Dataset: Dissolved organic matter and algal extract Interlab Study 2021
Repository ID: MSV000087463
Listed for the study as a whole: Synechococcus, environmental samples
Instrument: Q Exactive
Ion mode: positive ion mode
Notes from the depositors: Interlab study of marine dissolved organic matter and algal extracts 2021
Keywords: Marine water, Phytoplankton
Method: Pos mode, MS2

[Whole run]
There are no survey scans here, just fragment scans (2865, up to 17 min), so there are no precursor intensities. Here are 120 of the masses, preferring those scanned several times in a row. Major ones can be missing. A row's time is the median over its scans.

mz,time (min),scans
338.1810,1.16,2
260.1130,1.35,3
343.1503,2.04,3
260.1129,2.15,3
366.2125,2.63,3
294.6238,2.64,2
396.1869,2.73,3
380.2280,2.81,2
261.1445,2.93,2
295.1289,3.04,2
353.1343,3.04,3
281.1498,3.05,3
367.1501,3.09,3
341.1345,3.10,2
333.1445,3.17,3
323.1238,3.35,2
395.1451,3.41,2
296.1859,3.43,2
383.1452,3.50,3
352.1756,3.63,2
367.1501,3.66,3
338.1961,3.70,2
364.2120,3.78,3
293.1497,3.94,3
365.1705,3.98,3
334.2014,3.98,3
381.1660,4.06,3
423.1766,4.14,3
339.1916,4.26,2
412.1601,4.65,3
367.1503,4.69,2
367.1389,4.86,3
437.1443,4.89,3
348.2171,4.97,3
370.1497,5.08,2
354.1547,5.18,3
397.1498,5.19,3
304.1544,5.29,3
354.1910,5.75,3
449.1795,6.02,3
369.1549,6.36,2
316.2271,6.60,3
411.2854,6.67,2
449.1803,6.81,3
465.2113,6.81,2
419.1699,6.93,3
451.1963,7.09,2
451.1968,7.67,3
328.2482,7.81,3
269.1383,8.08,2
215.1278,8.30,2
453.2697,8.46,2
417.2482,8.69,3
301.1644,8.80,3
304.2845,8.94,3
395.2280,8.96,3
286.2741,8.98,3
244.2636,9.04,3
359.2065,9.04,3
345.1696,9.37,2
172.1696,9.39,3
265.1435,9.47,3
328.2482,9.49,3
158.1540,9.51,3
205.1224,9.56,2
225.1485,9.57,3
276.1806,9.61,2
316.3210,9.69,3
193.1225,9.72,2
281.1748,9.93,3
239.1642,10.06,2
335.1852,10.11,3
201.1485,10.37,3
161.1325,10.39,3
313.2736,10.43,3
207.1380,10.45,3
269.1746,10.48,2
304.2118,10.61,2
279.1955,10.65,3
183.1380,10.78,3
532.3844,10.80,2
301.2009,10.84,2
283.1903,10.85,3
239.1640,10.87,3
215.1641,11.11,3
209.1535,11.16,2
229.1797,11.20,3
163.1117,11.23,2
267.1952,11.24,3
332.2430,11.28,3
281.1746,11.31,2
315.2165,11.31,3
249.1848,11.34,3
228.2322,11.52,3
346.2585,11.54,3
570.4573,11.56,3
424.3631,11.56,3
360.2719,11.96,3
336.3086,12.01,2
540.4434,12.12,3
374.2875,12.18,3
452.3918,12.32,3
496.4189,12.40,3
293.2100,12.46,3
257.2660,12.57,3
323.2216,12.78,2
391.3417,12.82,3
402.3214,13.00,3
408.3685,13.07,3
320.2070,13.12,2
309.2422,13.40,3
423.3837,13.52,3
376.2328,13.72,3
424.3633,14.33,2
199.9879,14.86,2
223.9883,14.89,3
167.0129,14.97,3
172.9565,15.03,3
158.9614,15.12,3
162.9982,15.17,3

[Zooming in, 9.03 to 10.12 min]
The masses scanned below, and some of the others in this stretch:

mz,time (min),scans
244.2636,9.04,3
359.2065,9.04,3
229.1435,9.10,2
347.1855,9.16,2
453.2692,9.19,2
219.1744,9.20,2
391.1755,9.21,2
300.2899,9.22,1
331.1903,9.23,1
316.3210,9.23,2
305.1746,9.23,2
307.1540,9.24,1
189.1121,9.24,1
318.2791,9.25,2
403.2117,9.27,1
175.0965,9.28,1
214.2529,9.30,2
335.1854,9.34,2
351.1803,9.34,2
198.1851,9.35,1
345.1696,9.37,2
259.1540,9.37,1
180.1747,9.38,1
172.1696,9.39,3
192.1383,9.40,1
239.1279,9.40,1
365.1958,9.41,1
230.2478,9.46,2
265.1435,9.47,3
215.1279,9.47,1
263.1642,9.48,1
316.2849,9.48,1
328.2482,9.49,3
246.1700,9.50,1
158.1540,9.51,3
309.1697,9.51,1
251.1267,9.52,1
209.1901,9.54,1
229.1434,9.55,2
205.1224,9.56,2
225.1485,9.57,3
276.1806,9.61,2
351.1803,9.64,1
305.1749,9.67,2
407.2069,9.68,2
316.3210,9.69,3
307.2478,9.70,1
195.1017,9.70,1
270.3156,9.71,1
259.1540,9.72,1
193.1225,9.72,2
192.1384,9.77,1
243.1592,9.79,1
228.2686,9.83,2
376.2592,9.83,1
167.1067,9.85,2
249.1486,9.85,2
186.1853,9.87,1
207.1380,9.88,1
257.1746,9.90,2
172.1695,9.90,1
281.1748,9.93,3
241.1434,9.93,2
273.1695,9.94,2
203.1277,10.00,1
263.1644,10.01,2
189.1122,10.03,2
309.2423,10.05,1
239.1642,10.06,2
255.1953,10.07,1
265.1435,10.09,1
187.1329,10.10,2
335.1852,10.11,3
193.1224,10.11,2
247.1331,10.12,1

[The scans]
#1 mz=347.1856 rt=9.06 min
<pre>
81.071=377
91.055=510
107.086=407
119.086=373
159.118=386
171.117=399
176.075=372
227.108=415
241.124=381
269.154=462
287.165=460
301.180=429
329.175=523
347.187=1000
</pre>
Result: Composition C20H27O5+; not identified further. Confidence 0.99.
Peak formulas, by exact mass:
- m/z 347.187 precursor
- m/z 287.165 C18H23O3+ (loss of C2H4O2)
- m/z 241.124 C16H17O2+
- m/z 227.108 C15H15O2+
- m/z 171.117 C13H15+
- m/z 159.118 C12H15+
- m/z 119.086 C9H11+
- m/z 107.086 C8H11+
- m/z 91.055 C7H7+
- m/z 81.071 C6H9+

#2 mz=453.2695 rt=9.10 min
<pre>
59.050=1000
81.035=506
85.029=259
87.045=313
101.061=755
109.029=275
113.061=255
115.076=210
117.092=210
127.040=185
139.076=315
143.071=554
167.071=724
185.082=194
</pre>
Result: Likely formula C21H40O10 ([M+H]+, ion C21H41O10+). Confidence 0.76.
Peak formulas, by exact mass:
- m/z 185.082 C9H13O4+
- m/z 167.071 C9H11O3+
- m/z 143.071 C7H11O3+
- m/z 139.076 C8H11O2+
- m/z 127.040 C6H7O3+
- m/z 117.092 C6H13O2+
- m/z 115.076 C6H11O2+
- m/z 113.061 C6H9O2+
- m/z 109.029 C6H5O2+
- m/z 101.061 C5H9O2+
- m/z 87.045 C4H7O2+
- m/z 85.029 C4H5O2+
- m/z 81.035 C5H5O+
- m/z 59.050 C3H7O+

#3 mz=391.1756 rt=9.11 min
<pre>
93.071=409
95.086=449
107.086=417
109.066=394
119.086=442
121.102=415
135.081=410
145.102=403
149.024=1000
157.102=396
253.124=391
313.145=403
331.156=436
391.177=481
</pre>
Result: Likely formula C21H26O7 ([M+H]+, ion C21H27O7+). A better scan would help confirm this. Confidence 0.89.
Possible structures for C21H26O7 [M+H]+ (probability):
- 35% Salvinorin B, COC(=O)C1CC(O)C(=O)C2C1(C)CCC1C(=O)OC(c3ccoc3)CC12C
- 6% C=C1CC23CC1(O)CCC2C12C=COC(O1)C(C)(C(=O)OC)C2C3C(=O)OC
- 59% other
Peak formulas, by exact mass:
- m/z 391.177 precursor
- m/z 331.156 C19H23O5+ (loss of C2H4O2)
- m/z 313.145 C19H21O4+ (loss of C2H6O3)
- m/z 253.124 C17H17O2+
- m/z 157.102 C12H13+
- m/z 149.024 C8H5O3+
- m/z 119.086 C9H11+
- m/z 109.066 C7H9O+
- m/z 107.086 C8H11+
- m/z 95.086 C7H11+
- m/z 93.071 C7H9+

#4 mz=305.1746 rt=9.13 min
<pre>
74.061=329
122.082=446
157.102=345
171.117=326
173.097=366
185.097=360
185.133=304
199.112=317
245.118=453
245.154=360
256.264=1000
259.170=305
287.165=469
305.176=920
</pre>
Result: Likely formula C18H24O4 ([M+H]+, ion C18H25O4+). Confidence 0.74.
Peak formulas, by exact mass:
- m/z 305.176 precursor
- m/z 287.165 C18H23O3+ (loss of H2O)
- m/z 259.170 C17H23O2+ (loss of CH2O2)
- m/z 245.154 C16H21O2+ (loss of C2H4O2)
- m/z 245.118 C15H17O3+ (loss of C3H8O)
- m/z 199.112 C14H15O+
- m/z 185.133 C14H17+
- m/z 185.097 C13H13O+
- m/z 173.097 C12H13O+
- m/z 171.117 C13H15+
- m/z 157.102 C12H13+

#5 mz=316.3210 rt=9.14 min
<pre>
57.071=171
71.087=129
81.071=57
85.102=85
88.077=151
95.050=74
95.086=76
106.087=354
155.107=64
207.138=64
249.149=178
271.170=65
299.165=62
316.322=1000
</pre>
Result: Tentative composition C19H42NO2+.

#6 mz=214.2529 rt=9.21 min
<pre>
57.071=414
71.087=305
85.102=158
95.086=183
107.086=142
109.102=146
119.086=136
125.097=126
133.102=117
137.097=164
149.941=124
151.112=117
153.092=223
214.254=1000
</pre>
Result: Composition C14H32N+; not identified further.

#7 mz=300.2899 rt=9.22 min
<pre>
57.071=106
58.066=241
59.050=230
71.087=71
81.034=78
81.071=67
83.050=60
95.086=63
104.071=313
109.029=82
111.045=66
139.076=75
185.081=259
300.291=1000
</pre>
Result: Composition C18H38NO2+; not identified further. Confidence 0.98.
Peak formulas, by exact mass:
- m/z 300.291 precursor
- m/z 104.071 C4H10NO2+
- m/z 95.086 C7H11+
- m/z 83.050 C5H7O+
- m/z 81.071 C6H9+
- m/z 81.034 C5H5O+
- m/z 71.087 C5H11+
- m/z 59.050 C3H7O+
- m/z 58.066 C3H8N+
- m/z 57.071 C4H9+

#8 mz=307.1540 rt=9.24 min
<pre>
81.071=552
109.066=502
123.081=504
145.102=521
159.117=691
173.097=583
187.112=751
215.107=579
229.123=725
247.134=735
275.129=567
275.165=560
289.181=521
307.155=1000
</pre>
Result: Likely formula C17H22O5 ([M+H]+, ion C17H23O5+). Confidence 0.77.
Peak formulas, by exact mass:
- m/z 307.155 precursor
- m/z 275.129 C16H19O4+ (loss of CH4O)
- m/z 247.134 C15H19O3+ (loss of C2H4O2)
- m/z 229.123 C15H17O2+ (loss of C2H6O3)
- m/z 187.112 C13H15O+
- m/z 173.097 C12H13O+
- m/z 159.117 C12H15+
- m/z 109.066 C7H9O+
- m/z 81.071 C6H9+

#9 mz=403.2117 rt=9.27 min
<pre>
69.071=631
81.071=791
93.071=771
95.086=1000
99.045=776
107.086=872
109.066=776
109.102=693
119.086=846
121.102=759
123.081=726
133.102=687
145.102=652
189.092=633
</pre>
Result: Composition C23H31O6+; not identified further. Confidence 0.99.
Peak formulas, by exact mass:
- m/z 189.092 C12H13O2+
- m/z 119.086 C9H11+
- m/z 109.102 C8H13+
- m/z 109.066 C7H9O+
- m/z 107.086 C8H11+
- m/z 99.045 C5H7O2+
- m/z 95.086 C7H11+
- m/z 93.071 C7H9+
- m/z 81.071 C6H9+
- m/z 69.071 C5H9+

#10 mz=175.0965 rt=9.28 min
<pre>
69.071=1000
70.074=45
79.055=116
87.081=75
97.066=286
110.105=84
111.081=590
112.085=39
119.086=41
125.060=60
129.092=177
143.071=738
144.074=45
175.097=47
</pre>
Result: Composition C8H15O4+; not identified further. Confidence 1.00.
Peak formulas, by exact mass:
- m/z 175.097 precursor
- m/z 143.071 C7H11O3+ (loss of CH4O)
- m/z 129.092 C7H13O2+ (loss of CH2O2)
- m/z 125.060 C7H9O2+
- m/z 111.081 C7H11O+ (loss of CH2O2 + H2O)
- m/z 97.066 C6H9O+ (loss of C2H6O3)
- m/z 87.081 C5H11O+ (loss of C3H4O3)
- m/z 79.055 C6H7+
- m/z 69.071 C5H9+

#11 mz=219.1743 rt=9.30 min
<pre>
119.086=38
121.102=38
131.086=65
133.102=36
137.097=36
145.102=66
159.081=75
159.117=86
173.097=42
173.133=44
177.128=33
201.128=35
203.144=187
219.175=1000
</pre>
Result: Composition C15H23O+; not identified further. Confidence 1.00.
Peak formulas, by exact mass:
- m/z 219.175 precursor
- m/z 203.144 C14H19O+ (loss of CH4)
- m/z 177.128 C12H17O+ (loss of C3H6)
- m/z 173.133 C13H17+ (loss of C2H6O)
- m/z 159.117 C12H15+ (loss of C3H8O)
- m/z 137.097 C9H13O+ (loss of C6H10)
- m/z 131.086 C10H11+ (loss of C5H12O)
- m/z 119.086 C9H11+

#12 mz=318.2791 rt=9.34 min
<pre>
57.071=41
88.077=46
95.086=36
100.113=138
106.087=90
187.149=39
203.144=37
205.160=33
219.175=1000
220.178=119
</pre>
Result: Composition C21H36NO+; not identified further. Confidence 1.00.
Peak formulas, by exact mass:
- m/z 219.175 C15H23O+ (loss of C6H13N)
- m/z 100.113 C6H14N+
- m/z 88.077 C4H10NO+
- m/z 57.071 C4H9+

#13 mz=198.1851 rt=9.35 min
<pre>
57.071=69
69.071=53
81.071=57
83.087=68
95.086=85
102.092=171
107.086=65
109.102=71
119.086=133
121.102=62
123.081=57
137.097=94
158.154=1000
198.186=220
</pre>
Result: Composition C12H24NO+; not identified further. Confidence 1.00.
Peak formulas, by exact mass:
- m/z 198.186 precursor
- m/z 158.154 C9H20NO+ (loss of C3H4)
- m/z 109.102 C8H13+ (loss of C4H11NO)
- m/z 107.086 C8H11+
- m/z 95.086 C7H11+
- m/z 83.087 C6H11+
- m/z 81.071 C6H9+
- m/z 69.071 C5H9+
- m/z 57.071 C4H9+

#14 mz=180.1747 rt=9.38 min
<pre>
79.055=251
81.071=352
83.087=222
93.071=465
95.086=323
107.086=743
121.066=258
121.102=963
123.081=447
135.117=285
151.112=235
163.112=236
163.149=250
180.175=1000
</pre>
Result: Composition C12H22N+; not identified further. Confidence 1.00.
Peak formulas, by exact mass:
- m/z 180.175 precursor
- m/z 163.149 C12H19+ (loss of NH3)
- m/z 135.117 C10H15+ (loss of C2H7N)
- m/z 107.086 C8H11+ (loss of C4H11N)
- m/z 95.086 C7H11+ (loss of C5H11N)
- m/z 93.071 C7H9+ (loss of C5H13N)
- m/z 83.087 C6H11+ (loss of C6H11N)
- m/z 81.071 C6H9+ (loss of C6H13N)
- m/z 79.055 C6H7+

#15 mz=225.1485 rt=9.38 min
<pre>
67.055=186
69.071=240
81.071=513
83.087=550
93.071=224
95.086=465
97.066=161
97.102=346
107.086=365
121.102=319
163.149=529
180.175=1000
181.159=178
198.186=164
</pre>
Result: Composition C13H21O3+; not identified further. Confidence 0.98.
Peak formulas, by exact mass:
- m/z 181.159 C12H21O+ (loss of CO2)
- m/z 163.149 C12H19+ (loss of CH2O3)
- m/z 107.086 C8H11+
- m/z 97.102 C7H13+
- m/z 97.066 C6H9O+
- m/z 95.086 C7H11+
- m/z 93.071 C7H9+
- m/z 83.087 C6H11+
- m/z 81.071 C6H9+
- m/z 69.071 C5H9+
- m/z 67.055 C5H7+

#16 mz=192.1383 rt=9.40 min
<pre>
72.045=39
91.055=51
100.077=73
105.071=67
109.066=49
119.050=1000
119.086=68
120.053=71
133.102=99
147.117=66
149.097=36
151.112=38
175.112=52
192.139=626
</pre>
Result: Composition C12H18NO+; not identified further. Confidence 1.00. Likely class: Benzene and substituted derivatives.
Peak formulas, by exact mass:
- m/z 192.139 precursor
- m/z 175.112 C12H15O+ (loss of NH3)
- m/z 147.117 C11H15+ (loss of CH3NO)
- m/z 119.086 C9H11+ (loss of C3H7NO)
- m/z 119.050 C8H7O+ (loss of C4H11N)
- m/z 109.066 C7H9O+ (loss of C5H9N)
- m/z 105.071 C8H9+ (loss of C4H9NO)
- m/z 100.077 C5H10NO+ (loss of C7H8)
- m/z 91.055 C7H7+

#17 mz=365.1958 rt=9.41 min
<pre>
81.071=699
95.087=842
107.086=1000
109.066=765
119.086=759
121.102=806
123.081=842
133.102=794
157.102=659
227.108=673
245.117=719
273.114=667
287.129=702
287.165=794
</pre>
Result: Likely formula C20H28O6 ([M+H]+, ion C20H29O6+). Confidence 0.85.
Peak formulas, by exact mass:
- m/z 287.165 C18H23O3+ (loss of C2H6O3)
- m/z 287.129 C17H19O4+
- m/z 157.102 C12H13+
- m/z 119.086 C9H11+
- m/z 109.066 C7H9O+
- m/z 107.086 C8H11+
- m/z 95.087 C7H11+
- m/z 81.071 C6H9+

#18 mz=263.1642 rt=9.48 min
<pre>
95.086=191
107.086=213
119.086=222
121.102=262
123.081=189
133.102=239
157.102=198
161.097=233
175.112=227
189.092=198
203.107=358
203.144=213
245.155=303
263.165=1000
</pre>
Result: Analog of Damsin (C=C1C(=O)OC2C1CCC(C)C1CCC(=O)C12C); mass difference +14.0157, +CH2. Ion C16H23O3+, neutral C16H22O3. The scaffold is a hypothesis.
Peak formulas, by exact mass:
- m/z 263.165 precursor
- m/z 245.155 C16H21O2+ (loss of H2O)
- m/z 203.144 C14H19O+ (loss of C2H4O2)
- m/z 203.107 C13H15O2+ (loss of C3H8O)
- m/z 189.092 C12H13O2+ (loss of C4H10O)
- m/z 175.112 C12H15O+ (loss of C4H8O2)
- m/z 161.097 C11H13O+
- m/z 157.102 C12H13+
- m/z 119.086 C9H11+
- m/z 107.086 C8H11+
- m/z 95.086 C7H11+

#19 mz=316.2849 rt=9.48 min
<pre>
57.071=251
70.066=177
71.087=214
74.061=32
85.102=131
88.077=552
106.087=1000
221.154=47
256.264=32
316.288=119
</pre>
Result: Composition C18H38NO3+; not identified further. Confidence 1.00.
Possible structures for C18H37NO3 [M+H]+ (probability):
- 25% N,N-bis(2-hydroxyethyl)tetradecanamide, CCCCCCCCCCCCCC(=O)N(CCO)CCO
- 75% other
Peak formulas, by exact mass:
- m/z 316.288 precursor
- m/z 106.087 C4H12NO2+
- m/z 88.077 C4H10NO+
- m/z 85.102 C6H13+
- m/z 71.087 C5H11+
- m/z 70.066 C4H8N+
- m/z 57.071 C4H9+

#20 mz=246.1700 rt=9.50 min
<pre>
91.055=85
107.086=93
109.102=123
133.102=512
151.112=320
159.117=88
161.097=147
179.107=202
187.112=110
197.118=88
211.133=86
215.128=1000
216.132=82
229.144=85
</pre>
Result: Likely formula C12H20O4 ([M+NH4]+, ion C12H24NO4+). Confidence 0.95.
Possible structures for C12H20O4 [M+NH4]+ (probability):
- 6% COC(=O)CCCCCCC1CCC(=O)O1 (in silico)
- 94% other
Peak formulas, by exact mass:
- m/z 229.144 C12H21O4+ (loss of NH3)
- m/z 215.128 C11H19O4+ (loss of CH5N)
- m/z 197.118 C11H17O3+
- m/z 179.107 C11H15O2+
- m/z 161.097 C11H13O+
- m/z 151.112 C10H15O+
- m/z 109.102 C8H13+
- m/z 107.086 C8H11+
- m/z 91.055 C7H7+

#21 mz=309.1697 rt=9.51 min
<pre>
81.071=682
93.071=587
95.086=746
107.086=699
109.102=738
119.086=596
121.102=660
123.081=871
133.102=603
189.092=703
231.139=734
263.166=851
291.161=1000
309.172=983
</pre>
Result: Composition C17H25O5+; not identified further. Confidence 1.00.
Peak formulas, by exact mass:
- m/z 309.172 precursor
- m/z 291.161 C17H23O4+ (loss of H2O)
- m/z 263.166 C16H23O3+ (loss of CH2O2)
- m/z 231.139 C15H19O2+ (loss of C2H6O3)
- m/z 189.092 C12H13O2+
- m/z 119.086 C9H11+
- m/z 109.102 C8H13+
- m/z 107.086 C8H11+
- m/z 95.086 C7H11+
- m/z 93.071 C7H9+
- m/z 81.071 C6H9+

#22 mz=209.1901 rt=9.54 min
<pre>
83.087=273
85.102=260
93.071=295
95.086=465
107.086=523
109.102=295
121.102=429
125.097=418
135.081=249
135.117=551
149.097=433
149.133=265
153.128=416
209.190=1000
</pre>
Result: Composition C14H25O+; not identified further. Confidence 1.00.
Peak formulas, by exact mass:
- m/z 209.190 precursor
- m/z 153.128 C10H17O+ (loss of C4H8)
- m/z 149.133 C11H17+ (loss of C3H8O)
- m/z 135.117 C10H15+ (loss of C4H10O)
- m/z 125.097 C8H13O+ (loss of C6H12)
- m/z 109.102 C8H13+
- m/z 107.086 C8H11+
- m/z 95.086 C7H11+
- m/z 93.071 C7H9+
- m/z 85.102 C6H13+
- m/z 83.087 C6H11+

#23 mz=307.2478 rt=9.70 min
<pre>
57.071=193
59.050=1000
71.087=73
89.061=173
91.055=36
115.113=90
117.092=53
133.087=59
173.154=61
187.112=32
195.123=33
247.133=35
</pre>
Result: Likely formula C16H34O5 ([M+H]+, ion C16H35O5+). Confidence 0.98. Likely class: Organooxygen compounds.
Possible structures for C16H34O5 [M+H]+ (probability):
- 23% 3-[3-[3-(3-butoxypropoxy)propoxy]propoxy]propan-1-ol, CCCCOCCCOCCCOCCCOCCCO
- 14% CCCCOCC(C)OCC(C)OCC(C)OCC(C)O
- 63% other
Peak formulas, by exact mass:
- m/z 173.154 C10H21O2+
- m/z 117.092 C6H13O2+
- m/z 115.113 C7H15O+
- m/z 89.061 C4H9O2+
- m/z 71.087 C5H11+
- m/z 59.050 C3H7O+
- m/z 57.071 C4H9+

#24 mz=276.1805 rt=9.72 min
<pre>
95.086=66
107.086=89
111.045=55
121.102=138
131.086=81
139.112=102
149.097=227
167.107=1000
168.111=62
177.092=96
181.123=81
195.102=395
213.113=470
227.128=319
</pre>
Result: Likely formula C13H22O5 ([M+NH4]+, ion C13H26NO5+). Confidence 0.98.
Possible structures for C13H22O5 [M+NH4]+ (probability):
- 43% dimethyl 4-oxoundecanedioate, COC(=O)CCCCCCC(=O)CCC(=O)OC
- 9% dimethyl 6-oxoundecanedioate, COC(=O)CCCCC(=O)CCCCC(=O)OC
- 6% dimethyl 5-oxoundecanedioate, COC(=O)CCCCCC(=O)CCCC(=O)OC
- 6% dimethyl 2-(4-oxobutyl)heptanedioate, COC(=O)CCCCC(CCCC=O)C(=O)OC
- 36% other
Peak formulas, by exact mass:
- m/z 227.128 C12H19O4+
- m/z 213.113 C11H17O4+
- m/z 195.102 C11H15O3+
- m/z 181.123 C11H17O2+
- m/z 177.092 C11H13O2+
- m/z 167.107 C10H15O2+
- m/z 149.097 C10H13O+
- m/z 139.112 C9H15O+
- m/z 131.086 C10H11+
- m/z 111.045 C6H7O2+
- m/z 107.086 C8H11+
- m/z 95.086 C7H11+

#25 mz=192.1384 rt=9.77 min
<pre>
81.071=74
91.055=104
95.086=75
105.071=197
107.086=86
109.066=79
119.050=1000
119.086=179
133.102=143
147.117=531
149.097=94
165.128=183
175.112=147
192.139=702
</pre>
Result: Composition C12H18NO+; not identified further. Confidence 1.00.
Peak formulas, by exact mass:
- m/z 192.139 precursor
- m/z 175.112 C12H15O+ (loss of NH3)
- m/z 165.128 C11H17O+ (loss of HCN)
- m/z 149.097 C10H13O+ (loss of C2H5N)
- m/z 147.117 C11H15+ (loss of CH3NO)
- m/z 119.086 C9H11+ (loss of C3H7NO)
- m/z 119.050 C8H7O+ (loss of C4H11N)
- m/z 109.066 C7H9O+ (loss of C5H9N)
- m/z 107.086 C8H11+ (loss of C4H7NO)
- m/z 105.071 C8H9+ (loss of C4H9NO)
- m/z 95.086 C7H11+ (loss of C5H7NO)
- m/z 91.055 C7H7+
- m/z 81.071 C6H9+

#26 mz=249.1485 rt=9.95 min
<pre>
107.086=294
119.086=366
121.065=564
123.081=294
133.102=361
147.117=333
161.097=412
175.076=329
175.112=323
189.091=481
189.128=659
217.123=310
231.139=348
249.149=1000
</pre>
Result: Likely formula C15H20O3 ([M+H]+, ion C15H21O3+). Confidence 0.86.
Peak formulas, by exact mass:
- m/z 249.149 precursor
- m/z 231.139 C15H19O2+ (loss of H2O)
- m/z 189.128 C13H17O+ (loss of C2H4O2)
- m/z 189.091 C12H13O2+ (loss of C3H8O)
- m/z 175.112 C12H15O+ (loss of C3H6O2)
- m/z 175.076 C11H11O2+ (loss of C4H10O)
- m/z 161.097 C11H13O+ (loss of C4H8O2)
- m/z 147.117 C11H15+
- m/z 121.065 C8H9O+
- m/z 119.086 C9H11+
- m/z 107.086 C8H11+

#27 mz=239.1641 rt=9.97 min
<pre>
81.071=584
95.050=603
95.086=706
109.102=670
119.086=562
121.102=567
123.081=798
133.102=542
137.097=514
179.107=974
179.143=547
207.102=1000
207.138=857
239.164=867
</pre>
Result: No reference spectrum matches. No confident formula. Precursor loses CH4O to 207.138, C2H4O2 to 179.143. Fragments with one fitting formula: 137.097 C9H13O+, 119.086 C9H11+, 109.102 C8H13+, 95.086 C7H11+, 95.050 C6H7O+, 81.071 C6H9+.

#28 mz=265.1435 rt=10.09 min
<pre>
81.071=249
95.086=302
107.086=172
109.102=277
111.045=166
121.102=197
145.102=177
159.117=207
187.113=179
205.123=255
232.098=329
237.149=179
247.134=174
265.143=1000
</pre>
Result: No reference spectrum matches. No confident formula. Precursor loses H2O to 247.134, C2H4O2 to 205.123. Fragments with one fitting formula: 159.117 C12H15+, 111.045 C6H7O2+, 109.102 C8H13+, 107.086 C8H11+, 95.086 C7H11+.

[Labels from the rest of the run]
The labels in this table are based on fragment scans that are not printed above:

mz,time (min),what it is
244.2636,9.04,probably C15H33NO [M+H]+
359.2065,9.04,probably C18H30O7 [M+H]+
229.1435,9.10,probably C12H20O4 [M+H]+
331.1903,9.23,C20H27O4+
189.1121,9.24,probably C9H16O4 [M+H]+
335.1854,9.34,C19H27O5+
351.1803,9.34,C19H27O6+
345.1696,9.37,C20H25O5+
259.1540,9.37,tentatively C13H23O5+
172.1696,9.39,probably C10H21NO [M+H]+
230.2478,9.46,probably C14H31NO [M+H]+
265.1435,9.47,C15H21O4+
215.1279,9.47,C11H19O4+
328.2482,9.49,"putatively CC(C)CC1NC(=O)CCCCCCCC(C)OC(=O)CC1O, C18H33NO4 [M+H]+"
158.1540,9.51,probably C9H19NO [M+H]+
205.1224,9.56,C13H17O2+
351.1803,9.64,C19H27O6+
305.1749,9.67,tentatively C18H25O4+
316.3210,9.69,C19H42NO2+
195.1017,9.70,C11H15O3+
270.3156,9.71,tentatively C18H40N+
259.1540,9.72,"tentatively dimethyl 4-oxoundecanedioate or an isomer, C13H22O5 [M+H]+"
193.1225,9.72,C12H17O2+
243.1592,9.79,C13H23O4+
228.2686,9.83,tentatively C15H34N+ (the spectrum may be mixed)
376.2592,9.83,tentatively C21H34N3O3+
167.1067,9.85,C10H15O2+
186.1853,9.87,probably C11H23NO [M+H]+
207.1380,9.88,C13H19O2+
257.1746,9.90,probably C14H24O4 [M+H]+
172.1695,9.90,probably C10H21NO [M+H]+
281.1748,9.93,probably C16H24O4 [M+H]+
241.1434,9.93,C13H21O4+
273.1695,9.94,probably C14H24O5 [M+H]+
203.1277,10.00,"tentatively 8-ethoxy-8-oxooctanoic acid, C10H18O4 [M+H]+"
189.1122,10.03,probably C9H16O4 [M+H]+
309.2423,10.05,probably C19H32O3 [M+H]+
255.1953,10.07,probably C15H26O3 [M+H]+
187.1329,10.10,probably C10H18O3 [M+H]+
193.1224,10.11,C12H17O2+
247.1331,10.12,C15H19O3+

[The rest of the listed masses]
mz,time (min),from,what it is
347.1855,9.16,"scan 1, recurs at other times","C20H27O5+ (perhaps background, or a peak's tail)"
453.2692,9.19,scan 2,probably C21H40O10 [M+H]+
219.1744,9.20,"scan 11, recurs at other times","C15H23O+ (perhaps background, or a peak's tail)"
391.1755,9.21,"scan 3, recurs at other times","probably C21H26O7 [M+H]+ (perhaps background, or a peak's tail)"
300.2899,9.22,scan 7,C18H38NO2+
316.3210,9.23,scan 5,tentatively C19H42NO2+
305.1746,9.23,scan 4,probably C18H24O4 [M+H]+
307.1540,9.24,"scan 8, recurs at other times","probably C17H22O5 [M+H]+ (perhaps background, or a peak's tail)"
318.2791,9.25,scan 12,C21H36NO+
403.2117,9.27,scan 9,C23H31O6+
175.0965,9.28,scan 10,C8H15O4+
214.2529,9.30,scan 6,probably C14H32N+
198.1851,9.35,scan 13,C12H24NO+
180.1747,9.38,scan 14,C12H22N+
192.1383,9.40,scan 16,C12H18NO+
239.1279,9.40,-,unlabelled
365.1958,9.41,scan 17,probably C20H28O6 [M+H]+
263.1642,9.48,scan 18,C16H23O3+
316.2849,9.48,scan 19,C18H38NO3+
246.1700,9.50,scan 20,probably C12H20O4 [M+NH4]+
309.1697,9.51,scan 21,C17H25O5+
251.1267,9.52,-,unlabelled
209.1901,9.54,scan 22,C14H25O+
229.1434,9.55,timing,probably [M+H]+ of the molecule that gives 246.1700 (C12H20O4)
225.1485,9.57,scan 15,C13H21O3+
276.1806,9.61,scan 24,probably C13H22O5 [M+NH4]+
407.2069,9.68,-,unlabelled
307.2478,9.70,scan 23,probably C16H34O5 [M+H]+
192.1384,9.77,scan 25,C12H18NO+
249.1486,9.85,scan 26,probably C15H20O3 [M+H]+
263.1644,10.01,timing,probably [M+H-H2O]+ of the molecule that gives 281.1748 (C16H24O4)
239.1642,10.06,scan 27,unlabelled
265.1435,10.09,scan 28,unlabelled
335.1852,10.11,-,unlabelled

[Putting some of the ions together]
- At 9.50 min, 2 masses probably come from one molecule, C12H20O4: 246.1700 [M+NH4]+ and 229.1434 [M+H]+.
- At 9.93 min, 2 masses probably come from one molecule, C16H24O4: 281.1748 [M+H]+ and 263.1644 [M+H-H2O]+.